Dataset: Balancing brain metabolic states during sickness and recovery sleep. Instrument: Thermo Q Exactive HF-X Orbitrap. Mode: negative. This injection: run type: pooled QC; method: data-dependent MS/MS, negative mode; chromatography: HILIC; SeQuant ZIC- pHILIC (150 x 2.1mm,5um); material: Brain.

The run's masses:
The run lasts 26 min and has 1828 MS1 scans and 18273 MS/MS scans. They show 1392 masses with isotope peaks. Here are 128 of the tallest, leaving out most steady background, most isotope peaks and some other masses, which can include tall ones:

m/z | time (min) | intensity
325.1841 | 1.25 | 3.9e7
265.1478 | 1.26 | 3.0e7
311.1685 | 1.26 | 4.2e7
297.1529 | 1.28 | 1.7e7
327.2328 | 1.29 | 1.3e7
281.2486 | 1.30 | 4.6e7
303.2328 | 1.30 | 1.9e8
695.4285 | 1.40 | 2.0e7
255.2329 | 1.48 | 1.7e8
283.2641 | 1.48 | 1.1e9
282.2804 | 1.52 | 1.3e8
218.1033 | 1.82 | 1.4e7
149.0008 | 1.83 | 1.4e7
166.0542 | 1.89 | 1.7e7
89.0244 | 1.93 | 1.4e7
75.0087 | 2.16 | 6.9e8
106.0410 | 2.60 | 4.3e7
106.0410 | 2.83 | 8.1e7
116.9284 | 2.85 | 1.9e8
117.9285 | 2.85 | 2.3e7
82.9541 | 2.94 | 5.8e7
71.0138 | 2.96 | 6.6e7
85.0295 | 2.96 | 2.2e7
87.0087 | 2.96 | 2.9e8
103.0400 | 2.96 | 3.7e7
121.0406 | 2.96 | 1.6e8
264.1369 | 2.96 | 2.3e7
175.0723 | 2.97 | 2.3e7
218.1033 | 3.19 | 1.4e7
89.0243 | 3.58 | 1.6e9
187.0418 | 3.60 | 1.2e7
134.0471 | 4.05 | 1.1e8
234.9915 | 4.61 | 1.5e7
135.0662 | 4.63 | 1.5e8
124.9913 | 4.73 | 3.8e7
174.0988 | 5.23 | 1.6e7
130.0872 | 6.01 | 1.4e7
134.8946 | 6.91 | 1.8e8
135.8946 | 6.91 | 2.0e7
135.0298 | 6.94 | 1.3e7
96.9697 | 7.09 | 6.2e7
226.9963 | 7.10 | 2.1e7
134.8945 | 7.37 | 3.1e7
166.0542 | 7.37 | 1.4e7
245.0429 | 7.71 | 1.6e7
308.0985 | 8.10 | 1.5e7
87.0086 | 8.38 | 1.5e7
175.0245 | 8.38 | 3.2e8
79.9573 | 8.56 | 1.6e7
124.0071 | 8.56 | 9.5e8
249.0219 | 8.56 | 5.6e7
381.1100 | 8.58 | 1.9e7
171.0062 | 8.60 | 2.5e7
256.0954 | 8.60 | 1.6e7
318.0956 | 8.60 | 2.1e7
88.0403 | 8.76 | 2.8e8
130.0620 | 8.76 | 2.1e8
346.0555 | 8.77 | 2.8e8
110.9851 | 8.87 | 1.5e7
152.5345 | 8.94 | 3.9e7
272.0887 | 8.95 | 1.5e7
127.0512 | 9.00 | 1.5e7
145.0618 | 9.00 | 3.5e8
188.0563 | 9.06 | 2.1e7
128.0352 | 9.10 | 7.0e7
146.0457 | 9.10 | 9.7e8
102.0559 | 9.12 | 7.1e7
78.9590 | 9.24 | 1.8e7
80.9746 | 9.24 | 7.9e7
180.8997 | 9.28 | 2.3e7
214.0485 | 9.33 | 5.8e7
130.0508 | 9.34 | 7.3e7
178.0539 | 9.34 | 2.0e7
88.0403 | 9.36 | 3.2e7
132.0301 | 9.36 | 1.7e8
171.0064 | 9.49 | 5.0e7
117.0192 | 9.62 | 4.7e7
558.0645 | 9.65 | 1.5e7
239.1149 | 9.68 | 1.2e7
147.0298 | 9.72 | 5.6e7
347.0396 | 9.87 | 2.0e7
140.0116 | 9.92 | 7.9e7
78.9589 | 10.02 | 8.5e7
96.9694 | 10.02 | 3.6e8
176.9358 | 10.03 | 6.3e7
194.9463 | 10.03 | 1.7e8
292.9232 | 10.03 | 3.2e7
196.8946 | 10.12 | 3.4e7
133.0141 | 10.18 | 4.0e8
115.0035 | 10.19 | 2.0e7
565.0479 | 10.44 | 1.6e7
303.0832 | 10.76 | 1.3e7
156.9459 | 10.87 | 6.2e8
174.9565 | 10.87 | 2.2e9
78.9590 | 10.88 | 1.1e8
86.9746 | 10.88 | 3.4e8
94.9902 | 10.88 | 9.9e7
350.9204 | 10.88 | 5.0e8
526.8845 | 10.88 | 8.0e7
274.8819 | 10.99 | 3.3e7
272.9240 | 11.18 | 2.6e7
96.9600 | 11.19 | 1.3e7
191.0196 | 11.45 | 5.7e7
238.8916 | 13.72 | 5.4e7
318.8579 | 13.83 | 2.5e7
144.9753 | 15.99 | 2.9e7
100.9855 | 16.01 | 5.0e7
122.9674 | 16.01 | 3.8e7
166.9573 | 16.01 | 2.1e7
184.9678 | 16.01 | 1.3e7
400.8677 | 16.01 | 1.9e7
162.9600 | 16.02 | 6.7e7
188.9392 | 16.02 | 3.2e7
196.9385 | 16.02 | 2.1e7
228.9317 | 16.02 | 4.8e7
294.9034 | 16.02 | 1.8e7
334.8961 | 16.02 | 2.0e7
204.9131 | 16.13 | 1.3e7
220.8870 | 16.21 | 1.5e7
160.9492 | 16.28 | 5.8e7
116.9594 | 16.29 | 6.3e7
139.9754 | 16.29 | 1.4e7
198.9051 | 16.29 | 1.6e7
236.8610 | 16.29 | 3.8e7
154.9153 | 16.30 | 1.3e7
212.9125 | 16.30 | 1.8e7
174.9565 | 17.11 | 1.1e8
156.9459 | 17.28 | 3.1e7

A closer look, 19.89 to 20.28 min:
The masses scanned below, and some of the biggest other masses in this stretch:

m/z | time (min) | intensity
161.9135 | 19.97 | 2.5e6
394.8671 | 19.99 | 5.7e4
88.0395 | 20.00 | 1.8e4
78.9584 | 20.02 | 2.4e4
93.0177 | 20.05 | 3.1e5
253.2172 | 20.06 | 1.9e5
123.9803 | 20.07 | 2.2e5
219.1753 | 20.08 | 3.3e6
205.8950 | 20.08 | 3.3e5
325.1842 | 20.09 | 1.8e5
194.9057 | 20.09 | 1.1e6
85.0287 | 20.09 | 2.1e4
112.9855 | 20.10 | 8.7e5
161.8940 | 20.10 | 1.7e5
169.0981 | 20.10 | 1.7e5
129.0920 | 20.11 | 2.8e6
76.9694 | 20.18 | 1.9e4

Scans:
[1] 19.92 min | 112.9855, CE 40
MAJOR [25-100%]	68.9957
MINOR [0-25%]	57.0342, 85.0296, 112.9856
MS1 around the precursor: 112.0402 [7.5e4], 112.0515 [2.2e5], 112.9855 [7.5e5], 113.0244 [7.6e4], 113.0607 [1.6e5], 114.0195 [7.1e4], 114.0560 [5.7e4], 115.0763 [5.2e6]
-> Precursor loses CO2 to 68.9957. [M-H]- of C2HF3O2; a weak lead is Trifluoroacetic acid, O=C(O)C(F)(F)F or something close to it. Class: Carboxylic acids and derivatives.
Candidates for C2HF3O2 [M-H]-, with the chance of each:
- Trifluoroacetic acid, O=C(O)C(F)(F)F 49%
- other 51%

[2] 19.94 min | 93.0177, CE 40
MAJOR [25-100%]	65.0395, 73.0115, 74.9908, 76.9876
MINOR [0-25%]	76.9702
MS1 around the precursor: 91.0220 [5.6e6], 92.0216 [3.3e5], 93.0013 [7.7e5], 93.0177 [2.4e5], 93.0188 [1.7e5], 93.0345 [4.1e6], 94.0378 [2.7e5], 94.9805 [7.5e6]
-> Precursor loses HF to 73.0115. The spectrum may be mixed.

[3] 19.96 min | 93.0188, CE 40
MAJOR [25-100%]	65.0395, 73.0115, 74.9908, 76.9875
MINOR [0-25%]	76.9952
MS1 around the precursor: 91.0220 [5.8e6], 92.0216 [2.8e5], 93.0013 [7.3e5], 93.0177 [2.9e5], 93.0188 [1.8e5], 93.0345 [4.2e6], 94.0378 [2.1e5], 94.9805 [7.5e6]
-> Precursor loses HF to 73.0115. The spectrum may be mixed.

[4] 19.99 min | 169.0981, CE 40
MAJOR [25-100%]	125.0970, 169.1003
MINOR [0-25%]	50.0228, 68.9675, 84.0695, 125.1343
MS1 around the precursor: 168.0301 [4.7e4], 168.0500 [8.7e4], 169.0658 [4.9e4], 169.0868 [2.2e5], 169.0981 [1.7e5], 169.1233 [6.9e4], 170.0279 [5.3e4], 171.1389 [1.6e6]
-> Ion formula C8H13N2O2-; adduct and structure open. The spectrum may be mixed.

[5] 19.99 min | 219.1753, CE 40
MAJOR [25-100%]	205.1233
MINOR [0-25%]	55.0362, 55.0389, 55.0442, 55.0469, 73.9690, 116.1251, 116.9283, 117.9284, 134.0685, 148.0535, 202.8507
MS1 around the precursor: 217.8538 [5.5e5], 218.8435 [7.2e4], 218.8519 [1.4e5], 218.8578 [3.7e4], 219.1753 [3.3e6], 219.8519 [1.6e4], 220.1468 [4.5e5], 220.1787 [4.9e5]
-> Tentative composition C15H23O-. Some main peaks are unassigned, so the spectrum may be mixed.

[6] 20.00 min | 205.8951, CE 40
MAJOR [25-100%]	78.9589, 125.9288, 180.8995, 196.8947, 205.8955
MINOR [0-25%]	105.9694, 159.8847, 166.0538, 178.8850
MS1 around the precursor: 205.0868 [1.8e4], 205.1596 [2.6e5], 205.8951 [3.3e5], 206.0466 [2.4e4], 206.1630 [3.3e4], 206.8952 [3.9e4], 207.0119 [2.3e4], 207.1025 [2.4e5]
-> Reads as inorganic or metal-containing ion.

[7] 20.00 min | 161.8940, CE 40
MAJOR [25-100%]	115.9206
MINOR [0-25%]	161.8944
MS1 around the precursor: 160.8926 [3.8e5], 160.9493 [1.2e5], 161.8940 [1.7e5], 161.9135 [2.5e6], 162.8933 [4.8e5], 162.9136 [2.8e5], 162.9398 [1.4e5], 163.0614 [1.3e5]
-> Reads as inorganic or metal-containing ion. The spectrum may be mixed.

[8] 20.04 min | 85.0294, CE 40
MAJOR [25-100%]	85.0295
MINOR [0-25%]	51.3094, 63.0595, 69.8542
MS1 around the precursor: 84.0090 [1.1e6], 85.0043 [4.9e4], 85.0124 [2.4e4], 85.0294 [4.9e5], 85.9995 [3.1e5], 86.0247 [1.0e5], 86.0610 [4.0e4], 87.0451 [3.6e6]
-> Ion formula C4H5O2-; adduct and structure open. This scan alone may not settle the call.

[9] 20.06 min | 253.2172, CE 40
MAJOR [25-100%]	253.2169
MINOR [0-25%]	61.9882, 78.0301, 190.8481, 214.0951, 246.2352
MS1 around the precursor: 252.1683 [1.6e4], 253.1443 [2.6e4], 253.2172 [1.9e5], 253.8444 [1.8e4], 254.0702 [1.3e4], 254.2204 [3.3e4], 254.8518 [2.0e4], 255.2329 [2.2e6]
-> Ion formula C16H29O2-; adduct and structure open.

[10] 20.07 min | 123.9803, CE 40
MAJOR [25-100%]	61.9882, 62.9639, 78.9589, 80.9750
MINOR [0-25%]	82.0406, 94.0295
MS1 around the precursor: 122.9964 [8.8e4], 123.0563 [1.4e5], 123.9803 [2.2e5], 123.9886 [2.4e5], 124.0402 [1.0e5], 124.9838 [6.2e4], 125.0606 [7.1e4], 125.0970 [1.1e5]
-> Precursor loses HNCO to 80.9750, CH3NO to 78.9589. The spectrum may be mixed.

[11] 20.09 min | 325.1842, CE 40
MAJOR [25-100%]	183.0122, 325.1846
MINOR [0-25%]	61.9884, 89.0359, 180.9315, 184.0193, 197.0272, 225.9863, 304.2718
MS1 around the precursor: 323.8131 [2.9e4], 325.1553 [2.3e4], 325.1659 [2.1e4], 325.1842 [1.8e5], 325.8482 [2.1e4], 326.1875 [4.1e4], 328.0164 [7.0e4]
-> Ion formula C18H29O3S-; adduct and structure open. Class: Benzene and substituted derivatives.

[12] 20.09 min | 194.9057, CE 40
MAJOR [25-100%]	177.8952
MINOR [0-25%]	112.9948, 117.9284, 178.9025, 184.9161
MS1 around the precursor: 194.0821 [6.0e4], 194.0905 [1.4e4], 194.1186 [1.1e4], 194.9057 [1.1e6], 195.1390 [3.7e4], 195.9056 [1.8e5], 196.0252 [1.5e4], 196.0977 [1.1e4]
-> Reads as inorganic or metal-containing ion.

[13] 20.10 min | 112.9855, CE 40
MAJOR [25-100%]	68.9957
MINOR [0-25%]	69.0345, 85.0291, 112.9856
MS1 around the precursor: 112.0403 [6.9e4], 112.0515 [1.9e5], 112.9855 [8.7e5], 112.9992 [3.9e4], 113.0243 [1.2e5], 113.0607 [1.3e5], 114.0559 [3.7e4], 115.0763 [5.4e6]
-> Precursor loses CO2 to 68.9957. [M-H]- of C2HF3O2; a weak lead is Trifluoroacetic acid, O=C(O)C(F)(F)F or something close to it. Class: Carboxylic acids and derivatives.
Candidates for C2HF3O2 [M-H]-, with the chance of each:
- Trifluoroacetic acid, O=C(O)C(F)(F)F 49%
- other 51%

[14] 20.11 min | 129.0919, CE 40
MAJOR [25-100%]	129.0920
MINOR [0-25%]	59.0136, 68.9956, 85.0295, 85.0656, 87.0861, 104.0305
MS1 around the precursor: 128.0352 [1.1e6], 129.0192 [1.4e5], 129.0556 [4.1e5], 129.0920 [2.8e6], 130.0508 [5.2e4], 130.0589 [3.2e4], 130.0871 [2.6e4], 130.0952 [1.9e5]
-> Likely formula C7H14O2 ([M-H]-, ion C7H13O2-). Class: Fatty Acyls.
Candidates for C7H14O2 [M-H]-, with the chance of each:
- 3,4-dimethyl valeric acid, CC(C)C(C)CC(=O)O 6%
- 2,2-Dimethylpentanoic acid, CCCC(C)(C)C(=O)O 6%
- CCCC(C)CC(=O)O 4%
- other 84%

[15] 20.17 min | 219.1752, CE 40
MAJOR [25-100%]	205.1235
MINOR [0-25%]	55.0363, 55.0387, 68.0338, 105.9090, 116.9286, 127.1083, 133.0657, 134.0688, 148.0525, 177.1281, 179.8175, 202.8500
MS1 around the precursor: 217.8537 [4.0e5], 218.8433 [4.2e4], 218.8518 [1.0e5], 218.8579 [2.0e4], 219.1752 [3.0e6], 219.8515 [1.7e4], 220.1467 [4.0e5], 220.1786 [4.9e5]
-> Tentative composition C15H23O-. Some main peaks are unassigned, so the spectrum may be mixed.

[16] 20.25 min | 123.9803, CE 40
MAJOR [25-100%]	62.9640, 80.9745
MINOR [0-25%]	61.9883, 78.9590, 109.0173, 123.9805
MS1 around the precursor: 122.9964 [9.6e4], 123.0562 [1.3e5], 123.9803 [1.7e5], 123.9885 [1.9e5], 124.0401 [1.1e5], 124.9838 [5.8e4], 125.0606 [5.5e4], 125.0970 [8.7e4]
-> Precursor loses HNCO to 80.9745. The spectrum may be mixed.

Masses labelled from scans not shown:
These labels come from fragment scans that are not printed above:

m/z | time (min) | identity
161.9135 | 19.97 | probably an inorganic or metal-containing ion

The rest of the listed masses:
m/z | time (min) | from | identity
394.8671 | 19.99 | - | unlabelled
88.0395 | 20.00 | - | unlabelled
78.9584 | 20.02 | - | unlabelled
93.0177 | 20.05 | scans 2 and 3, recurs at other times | unlabelled (perhaps background, or a peak's tail)
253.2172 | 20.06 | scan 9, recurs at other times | probably C16H29O2- (perhaps background, or a peak's tail)
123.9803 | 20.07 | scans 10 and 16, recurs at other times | unlabelled (perhaps background, or a peak's tail)
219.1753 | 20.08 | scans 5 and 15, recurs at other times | tentatively C15H23O- (the spectrum may be mixed) (perhaps background, or a peak's tail)
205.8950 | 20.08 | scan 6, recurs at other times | probably an inorganic or metal-containing ion (perhaps background, or a peak's tail)
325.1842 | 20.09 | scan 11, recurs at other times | C18H29O3S- (perhaps background, or a peak's tail)
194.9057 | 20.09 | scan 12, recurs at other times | probably an inorganic or metal-containing ion (perhaps background, or a peak's tail)
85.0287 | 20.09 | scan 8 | probably C4H5O2-
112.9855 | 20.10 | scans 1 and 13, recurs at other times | tentatively Trifluoroacetic acid or an isomer, C2HF3O2 [M-H]-, usually a lab contaminant (perhaps background, or a peak's tail)
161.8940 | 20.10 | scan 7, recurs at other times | probably an inorganic or metal-containing ion (perhaps background, or a peak's tail)
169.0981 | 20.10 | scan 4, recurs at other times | probably C8H13N2O2- (the spectrum may be mixed) (perhaps background, or a peak's tail)
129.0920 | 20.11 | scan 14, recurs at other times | probably C7H14O2 [M-H]- (perhaps background, or a peak's tail)
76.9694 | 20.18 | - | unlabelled